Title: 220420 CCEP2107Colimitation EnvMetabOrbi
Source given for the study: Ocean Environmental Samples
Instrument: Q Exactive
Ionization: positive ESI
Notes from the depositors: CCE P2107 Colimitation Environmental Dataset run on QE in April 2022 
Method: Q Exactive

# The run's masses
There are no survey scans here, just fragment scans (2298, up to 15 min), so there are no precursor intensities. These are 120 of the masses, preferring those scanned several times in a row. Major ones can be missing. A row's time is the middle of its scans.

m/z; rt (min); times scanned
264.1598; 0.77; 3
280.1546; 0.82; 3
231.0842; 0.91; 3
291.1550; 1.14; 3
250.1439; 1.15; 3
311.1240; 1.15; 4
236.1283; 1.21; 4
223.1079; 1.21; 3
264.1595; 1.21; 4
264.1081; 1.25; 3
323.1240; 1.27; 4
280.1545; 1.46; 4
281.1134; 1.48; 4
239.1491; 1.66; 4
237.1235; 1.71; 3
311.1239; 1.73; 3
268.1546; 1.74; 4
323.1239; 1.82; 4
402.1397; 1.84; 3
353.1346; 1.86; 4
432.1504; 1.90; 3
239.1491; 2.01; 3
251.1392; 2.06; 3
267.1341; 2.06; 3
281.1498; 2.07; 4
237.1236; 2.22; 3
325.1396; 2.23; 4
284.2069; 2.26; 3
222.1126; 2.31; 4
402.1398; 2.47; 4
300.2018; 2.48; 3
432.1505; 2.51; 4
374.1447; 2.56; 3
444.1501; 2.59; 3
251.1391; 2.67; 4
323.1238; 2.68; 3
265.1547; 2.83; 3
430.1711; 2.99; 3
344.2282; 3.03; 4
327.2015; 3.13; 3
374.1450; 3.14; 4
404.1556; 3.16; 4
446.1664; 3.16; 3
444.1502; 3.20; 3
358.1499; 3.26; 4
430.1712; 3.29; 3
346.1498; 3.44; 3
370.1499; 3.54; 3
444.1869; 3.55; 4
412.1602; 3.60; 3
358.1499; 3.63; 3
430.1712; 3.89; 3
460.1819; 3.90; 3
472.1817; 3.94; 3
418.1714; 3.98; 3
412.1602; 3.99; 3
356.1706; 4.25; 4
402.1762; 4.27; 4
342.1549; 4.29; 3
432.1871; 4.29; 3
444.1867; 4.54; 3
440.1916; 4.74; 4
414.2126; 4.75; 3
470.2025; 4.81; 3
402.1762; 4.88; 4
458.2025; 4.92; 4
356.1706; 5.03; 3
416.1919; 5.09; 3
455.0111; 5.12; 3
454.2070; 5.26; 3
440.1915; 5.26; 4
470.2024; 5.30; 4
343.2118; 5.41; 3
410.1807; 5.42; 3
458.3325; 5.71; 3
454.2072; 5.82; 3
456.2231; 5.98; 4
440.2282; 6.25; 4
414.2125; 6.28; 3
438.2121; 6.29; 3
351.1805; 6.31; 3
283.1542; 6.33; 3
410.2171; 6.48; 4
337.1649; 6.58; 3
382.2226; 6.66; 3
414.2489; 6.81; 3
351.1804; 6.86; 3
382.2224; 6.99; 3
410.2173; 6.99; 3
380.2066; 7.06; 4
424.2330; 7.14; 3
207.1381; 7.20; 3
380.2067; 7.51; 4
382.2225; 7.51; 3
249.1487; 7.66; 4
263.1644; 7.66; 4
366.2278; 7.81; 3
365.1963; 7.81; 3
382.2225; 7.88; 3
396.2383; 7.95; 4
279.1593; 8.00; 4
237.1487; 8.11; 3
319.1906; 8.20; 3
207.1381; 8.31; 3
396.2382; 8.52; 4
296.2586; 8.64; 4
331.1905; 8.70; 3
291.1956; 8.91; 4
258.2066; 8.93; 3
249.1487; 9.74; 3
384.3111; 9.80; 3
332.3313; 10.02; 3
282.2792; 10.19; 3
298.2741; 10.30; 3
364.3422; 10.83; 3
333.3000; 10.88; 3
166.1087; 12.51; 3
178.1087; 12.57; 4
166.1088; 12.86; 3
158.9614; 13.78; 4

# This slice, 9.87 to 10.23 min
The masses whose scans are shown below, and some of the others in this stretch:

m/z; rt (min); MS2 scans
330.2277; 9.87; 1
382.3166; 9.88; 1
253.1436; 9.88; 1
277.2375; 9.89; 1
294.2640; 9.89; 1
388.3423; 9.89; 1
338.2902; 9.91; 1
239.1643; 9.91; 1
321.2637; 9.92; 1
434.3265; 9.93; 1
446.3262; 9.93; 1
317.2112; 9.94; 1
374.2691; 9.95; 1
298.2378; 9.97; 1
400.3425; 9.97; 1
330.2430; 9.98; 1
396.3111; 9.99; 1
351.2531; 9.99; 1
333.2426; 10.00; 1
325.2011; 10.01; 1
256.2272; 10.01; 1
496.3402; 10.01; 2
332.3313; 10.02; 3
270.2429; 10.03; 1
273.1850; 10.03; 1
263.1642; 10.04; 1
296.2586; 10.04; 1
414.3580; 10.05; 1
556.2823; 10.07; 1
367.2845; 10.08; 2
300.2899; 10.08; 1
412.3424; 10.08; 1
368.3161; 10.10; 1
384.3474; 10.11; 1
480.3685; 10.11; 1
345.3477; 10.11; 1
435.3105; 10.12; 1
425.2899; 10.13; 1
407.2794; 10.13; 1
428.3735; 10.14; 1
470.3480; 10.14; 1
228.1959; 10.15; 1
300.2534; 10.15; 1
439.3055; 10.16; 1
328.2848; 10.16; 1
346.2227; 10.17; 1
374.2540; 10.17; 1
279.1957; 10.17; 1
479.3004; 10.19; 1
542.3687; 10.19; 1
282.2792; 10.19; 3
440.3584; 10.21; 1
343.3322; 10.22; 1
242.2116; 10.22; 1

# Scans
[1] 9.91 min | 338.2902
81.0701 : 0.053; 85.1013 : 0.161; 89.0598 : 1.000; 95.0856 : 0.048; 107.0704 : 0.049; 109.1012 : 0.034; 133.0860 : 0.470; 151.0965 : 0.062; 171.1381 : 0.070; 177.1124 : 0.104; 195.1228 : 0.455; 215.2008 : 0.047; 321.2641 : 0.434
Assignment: Likely formula C17H36O5 ([M+NH4]+, ion C17H40NO5+). Class: Organooxygen compounds.
Chance of each structure for C17H36O5 [M+NH4]+: 2-[2-[2-(2-nonoxyethoxy)ethoxy]ethoxy]ethanol, CCCCCCCCCOCCOCCOCCOCCO 34%; 2-[2-[2-[2-(7-methyloctoxy)ethoxy]ethoxy]ethoxy]ethanol, CC(C)CCCCCCOCCOCCOCCOCCO 6%; none of these 60%
Peak assignments: m/z 81.0701 C6H9+; m/z 85.1013 C6H13+; m/z 95.0856 C7H11+; m/z 107.0704 C4H11O3+; m/z 151.0965 C6H15O4+; m/z 171.1381 C10H19O2+; m/z 195.1228 C8H19O5+; m/z 321.2641 C17H37O5+

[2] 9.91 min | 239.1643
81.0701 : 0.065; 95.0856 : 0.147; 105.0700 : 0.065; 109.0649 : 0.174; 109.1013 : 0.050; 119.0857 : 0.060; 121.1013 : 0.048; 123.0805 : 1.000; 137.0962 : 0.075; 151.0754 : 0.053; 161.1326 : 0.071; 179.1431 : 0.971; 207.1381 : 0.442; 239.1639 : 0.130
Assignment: Likely formula C14H22O3 ([M+H]+, ion C14H23O3+).
Peak assignments: m/z 81.0701 C6H9+; m/z 95.0856 C7H11+; m/z 105.0700 C8H9+; m/z 109.0649 C7H9O+; m/z 109.1013 C8H13+; m/z 119.0857 C9H11+; m/z 123.0805 C8H11O+; m/z 137.0962 C9H13O+; m/z 151.0754 C9H11O2+; m/z 161.1326 C12H17+; m/z 179.1431 C12H19O+; m/z 207.1381 C13H19O2+; m/z 239.1639 C14H23O3+ (precursor)

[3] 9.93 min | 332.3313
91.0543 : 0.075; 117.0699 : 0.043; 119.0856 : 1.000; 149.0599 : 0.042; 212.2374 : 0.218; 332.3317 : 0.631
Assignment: Ion formula C23H42N+; adduct and structure open.
Peak assignments: m/z 91.0543 C7H7+; m/z 117.0699 C9H9+; m/z 119.0856 C9H11+; m/z 212.2374 C14H30N+; m/z 332.3317 C23H42N+ (precursor)

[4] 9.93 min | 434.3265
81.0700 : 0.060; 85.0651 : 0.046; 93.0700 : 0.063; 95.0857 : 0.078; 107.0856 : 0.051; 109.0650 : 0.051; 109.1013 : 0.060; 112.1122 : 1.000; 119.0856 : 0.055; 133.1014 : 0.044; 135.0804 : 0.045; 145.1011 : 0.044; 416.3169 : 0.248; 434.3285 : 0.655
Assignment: Ion formula C26H44NO4+; adduct and structure open.
Peak assignments: m/z 81.0700 C6H9+; m/z 85.0651 C5H9O+; m/z 93.0700 C7H9+; m/z 95.0857 C7H11+; m/z 107.0856 C8H11+; m/z 109.0650 C7H9O+; m/z 109.1013 C8H13+; m/z 112.1122 C7H14N+; m/z 119.0856 C9H11+; m/z 416.3169 C26H42NO3+; m/z 434.3285 C26H44NO4+ (precursor)

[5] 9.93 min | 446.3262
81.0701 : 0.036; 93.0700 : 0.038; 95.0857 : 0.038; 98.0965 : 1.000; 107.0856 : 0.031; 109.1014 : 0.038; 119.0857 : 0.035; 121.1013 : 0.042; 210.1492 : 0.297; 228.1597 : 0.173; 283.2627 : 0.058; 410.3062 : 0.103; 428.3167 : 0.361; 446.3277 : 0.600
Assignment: Ion formula C27H44NO4+; adduct and structure open.
Peak assignments: m/z 98.0965 C6H12N+; m/z 210.1492 C12H20NO2+; m/z 228.1597 C12H22NO3+; m/z 283.2627 C18H35O2+; m/z 410.3062 C27H40NO2+; m/z 428.3167 C27H42NO3+; m/z 446.3277 C27H44NO4+ (precursor)

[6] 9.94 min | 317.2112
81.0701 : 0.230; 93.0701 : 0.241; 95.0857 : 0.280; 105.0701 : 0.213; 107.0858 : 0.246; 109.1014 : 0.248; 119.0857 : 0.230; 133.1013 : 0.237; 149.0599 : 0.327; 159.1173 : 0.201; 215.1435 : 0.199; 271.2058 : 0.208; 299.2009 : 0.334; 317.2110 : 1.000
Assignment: Ion formula C20H29O3+; adduct and structure open.
Peak assignments: m/z 81.0701 C6H9+; m/z 93.0701 C7H9+; m/z 95.0857 C7H11+; m/z 105.0701 C8H9+; m/z 107.0858 C8H11+; m/z 109.1014 C8H13+; m/z 119.0857 C9H11+; m/z 149.0599 C9H9O2+; m/z 159.1173 C12H15+; m/z 215.1435 C15H19O+; m/z 271.2058 C19H27O+; m/z 299.2009 C20H27O2+; m/z 317.2110 C20H29O3+ (precursor)

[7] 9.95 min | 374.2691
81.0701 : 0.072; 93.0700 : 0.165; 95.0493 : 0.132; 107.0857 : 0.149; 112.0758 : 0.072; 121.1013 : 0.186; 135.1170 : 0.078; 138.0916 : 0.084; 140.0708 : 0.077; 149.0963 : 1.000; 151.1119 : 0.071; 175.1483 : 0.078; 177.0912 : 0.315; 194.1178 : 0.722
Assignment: Ion formula C23H36NO3+; adduct and structure open.
Peak assignments: m/z 81.0701 C6H9+; m/z 93.0700 C7H9+; m/z 95.0493 C6H7O+; m/z 107.0857 C8H11+; m/z 112.0758 C6H10NO+; m/z 135.1170 C10H15+; m/z 138.0916 C8H12NO+; m/z 140.0708 C7H10NO2+; m/z 149.0963 C10H13O+; m/z 151.1119 C10H15O+; m/z 175.1483 C13H19+; m/z 177.0912 C11H13O2+; m/z 194.1178 C11H16NO2+

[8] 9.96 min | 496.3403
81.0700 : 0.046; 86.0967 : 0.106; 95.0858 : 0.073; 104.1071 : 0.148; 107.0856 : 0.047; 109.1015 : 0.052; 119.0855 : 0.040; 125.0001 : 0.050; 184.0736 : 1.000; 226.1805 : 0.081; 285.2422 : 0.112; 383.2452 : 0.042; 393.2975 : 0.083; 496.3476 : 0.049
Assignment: [M+H]+ of LPC 16:0, C24H50NO7P (rule-based lipid annotation).
Peak assignments: m/z 81.0700 C6H9+; m/z 86.0967 C5H12N+; m/z 95.0858 C7H11+; m/z 104.1071 C5H14NO+; m/z 107.0856 C8H11+; m/z 109.1015 C8H13+; m/z 125.0001 C2H6O4P+; m/z 184.0736 C5H15NO4P+; m/z 226.1805 C13H24NO2+; m/z 285.2422 C17H33O3+

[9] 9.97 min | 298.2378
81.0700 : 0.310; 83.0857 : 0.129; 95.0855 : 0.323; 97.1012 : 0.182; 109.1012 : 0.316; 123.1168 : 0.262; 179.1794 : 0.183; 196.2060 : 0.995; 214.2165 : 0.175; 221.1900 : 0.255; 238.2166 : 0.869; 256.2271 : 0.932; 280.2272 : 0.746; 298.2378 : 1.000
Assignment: Ion formula C17H32NO3+; adduct and structure open.
Peak assignments: m/z 81.0700 C6H9+; m/z 83.0857 C6H11+; m/z 95.0855 C7H11+; m/z 97.1012 C7H13+; m/z 109.1012 C8H13+; m/z 123.1168 C9H15+; m/z 179.1794 C13H23+; m/z 196.2060 C13H26N+; m/z 214.2165 C13H28NO+; m/z 221.1900 C15H25O+; m/z 238.2166 C15H28NO+; m/z 256.2271 C15H30NO2+; m/z 280.2272 C17H30NO2+; m/z 298.2378 C17H32NO3+ (precursor)

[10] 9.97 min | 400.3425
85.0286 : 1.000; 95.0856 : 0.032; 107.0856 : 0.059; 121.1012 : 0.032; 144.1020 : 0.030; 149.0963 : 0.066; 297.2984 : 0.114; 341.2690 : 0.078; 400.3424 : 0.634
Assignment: [M+H]+ of CAR 16:0, C23H45NO4 (rule-based lipid annotation).
Peak assignments: m/z 85.0286 C4H5O2+; m/z 107.0856 C8H11+; m/z 149.0963 C10H13O+; m/z 341.2690 C20H37O4+; m/z 400.3424 C23H46NO4+ (precursor)

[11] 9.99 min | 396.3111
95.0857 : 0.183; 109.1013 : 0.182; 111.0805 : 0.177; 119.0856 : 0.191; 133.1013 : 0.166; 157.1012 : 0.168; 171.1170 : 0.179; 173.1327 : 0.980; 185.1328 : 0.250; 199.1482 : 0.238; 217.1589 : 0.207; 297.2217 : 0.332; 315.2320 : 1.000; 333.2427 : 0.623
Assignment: Ion formula C23H42NO4+; adduct and structure open.
Peak assignments: m/z 95.0857 C7H11+; m/z 109.1013 C8H13+; m/z 111.0805 C7H11O+; m/z 119.0856 C9H11+; m/z 157.1012 C12H13+; m/z 171.1170 C13H15+; m/z 173.1327 C13H17+; m/z 185.1328 C14H17+; m/z 199.1482 C15H19+; m/z 217.1589 C15H21O+; m/z 297.2217 C21H29O+; m/z 315.2320 C21H31O2+; m/z 333.2427 C21H33O3+

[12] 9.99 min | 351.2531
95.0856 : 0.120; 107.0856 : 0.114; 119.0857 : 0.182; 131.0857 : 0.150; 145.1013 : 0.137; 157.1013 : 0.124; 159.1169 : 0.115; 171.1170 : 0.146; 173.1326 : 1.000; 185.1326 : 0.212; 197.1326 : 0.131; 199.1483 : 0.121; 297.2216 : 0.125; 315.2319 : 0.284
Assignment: Likely formula C21H34O4 ([M+H]+, ion C21H35O4+).
Peak assignments: m/z 95.0856 C7H11+; m/z 107.0856 C8H11+; m/z 119.0857 C9H11+; m/z 131.0857 C10H11+; m/z 157.1013 C12H13+; m/z 159.1169 C12H15+; m/z 171.1170 C13H15+; m/z 173.1326 C13H17+; m/z 185.1326 C14H17+; m/z 297.2216 C21H29O+; m/z 315.2319 C21H31O2+

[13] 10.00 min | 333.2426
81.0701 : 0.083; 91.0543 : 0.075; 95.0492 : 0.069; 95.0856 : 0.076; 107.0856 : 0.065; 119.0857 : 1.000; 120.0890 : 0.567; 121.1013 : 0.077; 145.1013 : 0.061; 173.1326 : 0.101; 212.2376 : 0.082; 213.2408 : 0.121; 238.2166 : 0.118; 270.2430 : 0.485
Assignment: Ion formula probably C21H33O3+.

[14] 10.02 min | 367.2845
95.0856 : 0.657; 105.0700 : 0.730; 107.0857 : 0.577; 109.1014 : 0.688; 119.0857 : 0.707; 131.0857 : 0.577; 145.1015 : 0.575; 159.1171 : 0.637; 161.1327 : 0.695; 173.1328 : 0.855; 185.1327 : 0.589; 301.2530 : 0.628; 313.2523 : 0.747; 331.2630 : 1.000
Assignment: Ion formula C22H39O4+; adduct and structure open.
Peak assignments: m/z 95.0856 C7H11+; m/z 105.0700 C8H9+; m/z 107.0857 C8H11+; m/z 109.1014 C8H13+; m/z 119.0857 C9H11+; m/z 131.0857 C10H11+; m/z 159.1171 C12H15+; m/z 161.1327 C12H17+; m/z 173.1328 C13H17+; m/z 185.1327 C14H17+; m/z 301.2530 C21H33O+; m/z 313.2523 C22H33O+; m/z 331.2630 C22H35O2+

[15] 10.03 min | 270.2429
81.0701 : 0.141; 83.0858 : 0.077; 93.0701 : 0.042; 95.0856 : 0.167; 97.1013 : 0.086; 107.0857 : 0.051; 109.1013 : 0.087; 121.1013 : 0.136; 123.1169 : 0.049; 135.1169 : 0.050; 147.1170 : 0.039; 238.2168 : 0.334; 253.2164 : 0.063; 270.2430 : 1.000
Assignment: Ion formula C16H32NO2+; adduct and structure open.
Peak assignments: m/z 81.0701 C6H9+; m/z 83.0858 C6H11+; m/z 93.0701 C7H9+; m/z 95.0856 C7H11+; m/z 97.1013 C7H13+; m/z 107.0857 C8H11+; m/z 109.1013 C8H13+; m/z 123.1169 C9H15+; m/z 135.1169 C10H15+; m/z 147.1170 C11H15+; m/z 238.2168 C15H28NO+; m/z 253.2164 C16H29O2+; m/z 270.2430 C16H32NO2+ (precursor)

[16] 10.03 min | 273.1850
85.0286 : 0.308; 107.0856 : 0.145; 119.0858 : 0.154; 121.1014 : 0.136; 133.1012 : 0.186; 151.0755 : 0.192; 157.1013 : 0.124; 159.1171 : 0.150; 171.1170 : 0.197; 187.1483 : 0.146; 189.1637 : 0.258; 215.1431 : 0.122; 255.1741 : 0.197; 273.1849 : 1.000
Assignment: Ion formula C18H25O2+; adduct and structure open.
Peak assignments: m/z 85.0286 C4H5O2+; m/z 107.0856 C8H11+; m/z 119.0858 C9H11+; m/z 151.0755 C9H11O2+; m/z 157.1013 C12H13+; m/z 159.1171 C12H15+; m/z 171.1170 C13H15+; m/z 187.1483 C14H19+; m/z 189.1637 C14H21+; m/z 215.1431 C15H19O+; m/z 255.1741 C18H23O+; m/z 273.1849 C18H25O2+ (precursor)

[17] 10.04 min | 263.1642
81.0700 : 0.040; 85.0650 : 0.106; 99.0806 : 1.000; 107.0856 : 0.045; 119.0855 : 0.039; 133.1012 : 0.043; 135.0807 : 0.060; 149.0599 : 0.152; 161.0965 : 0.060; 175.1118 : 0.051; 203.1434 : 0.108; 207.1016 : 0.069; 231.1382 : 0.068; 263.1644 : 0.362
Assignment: Ion formula C16H23O3+; adduct and structure open.
Peak assignments: m/z 85.0650 C5H9O+; m/z 99.0806 C6H11O+; m/z 107.0856 C8H11+; m/z 149.0599 C9H9O2+; m/z 161.0965 C11H13O+; m/z 175.1118 C12H15O+; m/z 203.1434 C14H19O+; m/z 207.1016 C12H15O3+; m/z 231.1382 C15H19O2+; m/z 263.1644 C16H23O3+ (precursor)

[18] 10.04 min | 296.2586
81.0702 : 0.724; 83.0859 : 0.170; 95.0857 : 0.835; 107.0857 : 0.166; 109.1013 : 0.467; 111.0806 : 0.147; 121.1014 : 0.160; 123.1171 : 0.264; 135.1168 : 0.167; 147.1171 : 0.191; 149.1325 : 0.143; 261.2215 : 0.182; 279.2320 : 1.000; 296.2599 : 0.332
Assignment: Ion formula C18H34NO2+; adduct and structure open.
Peak assignments: m/z 81.0702 C6H9+; m/z 83.0859 C6H11+; m/z 95.0857 C7H11+; m/z 107.0857 C8H11+; m/z 109.1013 C8H13+; m/z 111.0806 C7H11O+; m/z 123.1171 C9H15+; m/z 135.1168 C10H15+; m/z 147.1171 C11H15+; m/z 149.1325 C11H17+; m/z 261.2215 C18H29O+; m/z 279.2320 C18H31O2+; m/z 296.2599 C18H34NO2+ (precursor)

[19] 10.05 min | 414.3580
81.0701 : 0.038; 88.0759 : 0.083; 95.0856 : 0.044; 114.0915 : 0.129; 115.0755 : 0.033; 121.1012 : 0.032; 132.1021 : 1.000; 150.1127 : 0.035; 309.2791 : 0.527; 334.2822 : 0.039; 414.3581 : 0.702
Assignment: Ion formula C24H48NO4+; adduct and structure open. Class: Fatty Acyls.
Peak assignments: m/z 88.0759 C4H10NO+; m/z 95.0856 C7H11+; m/z 114.0915 C6H12NO+; m/z 132.1021 C6H14NO2+; m/z 309.2791 C20H37O2+; m/z 414.3581 C24H48NO4+ (precursor)

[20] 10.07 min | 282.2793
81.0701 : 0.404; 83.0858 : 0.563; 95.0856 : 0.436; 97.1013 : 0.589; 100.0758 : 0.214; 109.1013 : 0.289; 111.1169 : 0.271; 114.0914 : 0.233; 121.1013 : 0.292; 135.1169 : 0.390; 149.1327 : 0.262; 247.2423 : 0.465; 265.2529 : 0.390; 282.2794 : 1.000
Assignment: Ion formula C18H36NO+; adduct and structure open.
Peak assignments: m/z 81.0701 C6H9+; m/z 83.0858 C6H11+; m/z 95.0856 C7H11+; m/z 97.1013 C7H13+; m/z 100.0758 C5H10NO+; m/z 109.1013 C8H13+; m/z 111.1169 C8H15+; m/z 114.0914 C6H12NO+; m/z 135.1169 C10H15+; m/z 149.1327 C11H17+; m/z 247.2423 C18H31+; m/z 265.2529 C18H33O+; m/z 282.2794 C18H36NO+ (precursor)

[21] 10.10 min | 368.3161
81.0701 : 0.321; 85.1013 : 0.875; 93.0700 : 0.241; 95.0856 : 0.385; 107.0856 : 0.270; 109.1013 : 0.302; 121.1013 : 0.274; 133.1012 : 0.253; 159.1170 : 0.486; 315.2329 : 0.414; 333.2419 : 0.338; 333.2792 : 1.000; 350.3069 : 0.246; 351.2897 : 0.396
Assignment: Likely formula C22H38O3 ([M+NH4]+, ion C22H42NO3+).
Peak assignments: m/z 81.0701 C6H9+; m/z 85.1013 C6H13+; m/z 93.0700 C7H9+; m/z 95.0856 C7H11+; m/z 107.0856 C8H11+; m/z 109.1013 C8H13+; m/z 159.1170 C12H15+; m/z 333.2792 C22H37O2+; m/z 351.2897 C22H39O3+

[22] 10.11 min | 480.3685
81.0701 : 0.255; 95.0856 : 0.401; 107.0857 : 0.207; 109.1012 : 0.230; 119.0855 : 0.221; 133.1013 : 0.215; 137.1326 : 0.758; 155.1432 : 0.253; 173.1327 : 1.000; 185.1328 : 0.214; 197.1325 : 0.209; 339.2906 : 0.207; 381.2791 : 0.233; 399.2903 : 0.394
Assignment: Ion formula C28H50NO5+; adduct and structure open.
Peak assignments: m/z 81.0701 C6H9+; m/z 95.0856 C7H11+; m/z 107.0857 C8H11+; m/z 109.1012 C8H13+; m/z 119.0855 C9H11+; m/z 137.1326 C10H17+; m/z 155.1432 C10H19O+; m/z 173.1327 C13H17+; m/z 185.1328 C14H17+; m/z 197.1325 C15H17+; m/z 339.2906 C21H39O3+; m/z 381.2791 C26H37O2+; m/z 399.2903 C26H39O3+

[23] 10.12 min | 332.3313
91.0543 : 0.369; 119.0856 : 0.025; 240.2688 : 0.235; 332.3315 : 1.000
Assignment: Ion formula C23H42N+; adduct and structure open. Class: Benzene and substituted derivatives.
Peak assignments: m/z 91.0543 C7H7+; m/z 119.0856 C9H11+; m/z 240.2688 C16H34N+; m/z 332.3315 C23H42N+ (precursor)

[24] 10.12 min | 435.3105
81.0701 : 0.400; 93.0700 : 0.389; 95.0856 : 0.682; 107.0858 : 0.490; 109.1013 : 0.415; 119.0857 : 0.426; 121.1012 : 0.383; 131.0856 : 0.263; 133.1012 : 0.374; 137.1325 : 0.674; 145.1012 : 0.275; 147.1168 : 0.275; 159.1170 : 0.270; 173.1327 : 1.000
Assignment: Level 3: related to the [M+H]+ ion of 5-[5-(acetyloxymethyl)-1,2,4a-trimethyl-7-oxo-3,4,8,8a-tetrahydro-2H-naphthalen-1-yl]-3-methylpentanoic acid, CC(=O)OCC1=CC(=O)CC2C1(C)CCC(C)C2(C)CCC(C)CC(=O)O, with +C4H8 (+56.0626 Da). Ion C26H43O5+, neutral C26H42O5. The formula is firmer than the structure.
Peak assignments: m/z 81.0701 C6H9+; m/z 93.0700 C7H9+; m/z 95.0856 C7H11+; m/z 107.0858 C8H11+; m/z 109.1013 C8H13+; m/z 119.0857 C9H11+; m/z 131.0856 C10H11+; m/z 137.1325 C10H17+; m/z 147.1168 C11H15+; m/z 159.1170 C12H15+; m/z 173.1327 C13H17+

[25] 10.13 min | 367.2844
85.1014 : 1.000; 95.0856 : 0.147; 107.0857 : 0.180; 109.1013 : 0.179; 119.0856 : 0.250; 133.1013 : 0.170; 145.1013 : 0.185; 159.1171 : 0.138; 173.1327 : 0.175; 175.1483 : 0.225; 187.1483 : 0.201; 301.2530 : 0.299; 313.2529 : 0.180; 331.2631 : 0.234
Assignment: Ion formula C22H39O4+; adduct and structure open.
Peak assignments: m/z 85.1014 C6H13+; m/z 95.0856 C7H11+; m/z 107.0857 C8H11+; m/z 109.1013 C8H13+; m/z 119.0856 C9H11+; m/z 159.1171 C12H15+; m/z 173.1327 C13H17+; m/z 175.1483 C13H19+; m/z 187.1483 C14H19+; m/z 301.2530 C21H33O+; m/z 313.2529 C22H33O+; m/z 331.2631 C22H35O2+

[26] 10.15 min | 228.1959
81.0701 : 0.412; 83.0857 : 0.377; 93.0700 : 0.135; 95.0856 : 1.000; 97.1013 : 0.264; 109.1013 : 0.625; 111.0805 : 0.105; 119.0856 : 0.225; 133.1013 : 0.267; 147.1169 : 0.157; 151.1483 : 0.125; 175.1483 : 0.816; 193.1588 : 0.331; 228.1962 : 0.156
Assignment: Ion formula C13H26NO2+; adduct and structure open.
Peak assignments: m/z 81.0701 C6H9+; m/z 83.0857 C6H11+; m/z 93.0700 C7H9+; m/z 95.0856 C7H11+; m/z 97.1013 C7H13+; m/z 109.1013 C8H13+; m/z 111.0805 C7H11O+; m/z 119.0856 C9H11+; m/z 147.1169 C11H15+; m/z 151.1483 C11H19+; m/z 175.1483 C13H19+; m/z 193.1588 C13H21O+; m/z 228.1962 C13H26NO2+ (precursor)

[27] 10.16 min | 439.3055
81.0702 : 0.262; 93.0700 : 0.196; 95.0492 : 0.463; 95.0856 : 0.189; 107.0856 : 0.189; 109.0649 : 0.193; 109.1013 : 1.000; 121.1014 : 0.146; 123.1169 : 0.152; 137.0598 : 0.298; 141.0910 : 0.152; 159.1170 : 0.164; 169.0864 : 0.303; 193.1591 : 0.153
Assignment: Ion formula C25H43O6+; adduct and structure open.
Peak assignments: m/z 81.0702 C6H9+; m/z 93.0700 C7H9+; m/z 95.0492 C6H7O+; m/z 95.0856 C7H11+; m/z 107.0856 C8H11+; m/z 109.0649 C7H9O+; m/z 109.1013 C8H13+; m/z 123.1169 C9H15+; m/z 137.0598 C8H9O2+; m/z 141.0910 C8H13O2+; m/z 159.1170 C12H15+; m/z 169.0864 C9H13O3+; m/z 193.1591 C13H21O+

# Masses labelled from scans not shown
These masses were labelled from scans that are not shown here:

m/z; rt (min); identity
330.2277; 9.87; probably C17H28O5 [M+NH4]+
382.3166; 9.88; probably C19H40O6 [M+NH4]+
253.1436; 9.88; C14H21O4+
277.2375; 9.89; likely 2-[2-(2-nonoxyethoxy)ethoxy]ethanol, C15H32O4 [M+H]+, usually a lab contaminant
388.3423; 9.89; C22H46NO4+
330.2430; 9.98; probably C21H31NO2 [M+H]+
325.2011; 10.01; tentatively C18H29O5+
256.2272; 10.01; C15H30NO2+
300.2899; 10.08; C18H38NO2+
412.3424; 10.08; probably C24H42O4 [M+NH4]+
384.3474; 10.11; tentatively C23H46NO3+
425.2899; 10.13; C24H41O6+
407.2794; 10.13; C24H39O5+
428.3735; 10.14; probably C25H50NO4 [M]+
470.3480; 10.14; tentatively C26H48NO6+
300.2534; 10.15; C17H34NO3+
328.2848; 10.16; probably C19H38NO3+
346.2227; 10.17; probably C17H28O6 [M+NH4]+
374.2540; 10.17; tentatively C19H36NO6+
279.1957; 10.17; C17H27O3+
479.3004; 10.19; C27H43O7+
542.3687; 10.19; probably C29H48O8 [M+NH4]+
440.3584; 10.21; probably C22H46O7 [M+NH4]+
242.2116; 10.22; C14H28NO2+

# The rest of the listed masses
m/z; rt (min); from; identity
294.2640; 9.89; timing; probably [M+NH4]+ of the molecule that gives 277.2375 (likely 2-[2-(2-nonoxyethoxy)ethoxy]ethanol), usually a lab contaminant
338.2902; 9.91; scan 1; probably C17H36O5 [M+NH4]+
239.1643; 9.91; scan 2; probably C14H22O3 [M+H]+
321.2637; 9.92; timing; probably [M+H]+ of the molecule that gives 338.2902 (C17H36O5)
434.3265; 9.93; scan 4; C26H44NO4+
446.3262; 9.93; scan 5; C27H44NO4+
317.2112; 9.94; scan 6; C20H29O3+
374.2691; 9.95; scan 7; C23H36NO3+
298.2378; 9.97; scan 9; C17H32NO3+
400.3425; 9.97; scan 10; CAR 16:0, C23H45NO4 [M+H]+
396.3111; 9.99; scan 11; C23H42NO4+
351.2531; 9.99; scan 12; probably C21H34O4 [M+H]+
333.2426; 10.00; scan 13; tentatively C21H33O3+
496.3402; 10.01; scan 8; LPC 16:0, C24H50NO7P [M+H]+
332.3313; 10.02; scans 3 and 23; C23H42N+
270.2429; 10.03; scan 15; C16H32NO2+
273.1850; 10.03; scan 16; C18H25O2+
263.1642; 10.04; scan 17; C16H23O3+
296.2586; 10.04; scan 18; C18H34NO2+
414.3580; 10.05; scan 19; C24H48NO4+
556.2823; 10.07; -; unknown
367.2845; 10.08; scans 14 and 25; C22H39O4+
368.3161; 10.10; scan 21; probably C22H38O3 [M+NH4]+
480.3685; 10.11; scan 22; C28H50NO5+
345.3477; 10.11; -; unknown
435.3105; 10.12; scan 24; probably C26H42O5 [M+H]+
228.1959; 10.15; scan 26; C13H26NO2+
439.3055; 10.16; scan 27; C25H43O6+
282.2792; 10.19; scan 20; C18H36NO+
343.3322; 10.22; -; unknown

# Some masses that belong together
- At 9.89 min, 2 masses probably come from one molecule, likely 2-[2-(2-nonoxyethoxy)ethoxy]ethanol (C15H32O4), usually a lab contaminant: 277.2375 [M+H]+ and 294.2640 [M+NH4]+.
- At 9.91 min, 2 masses probably come from one molecule, C17H36O5: 338.2902 [M+NH4]+ and 321.2637 [M+H]+.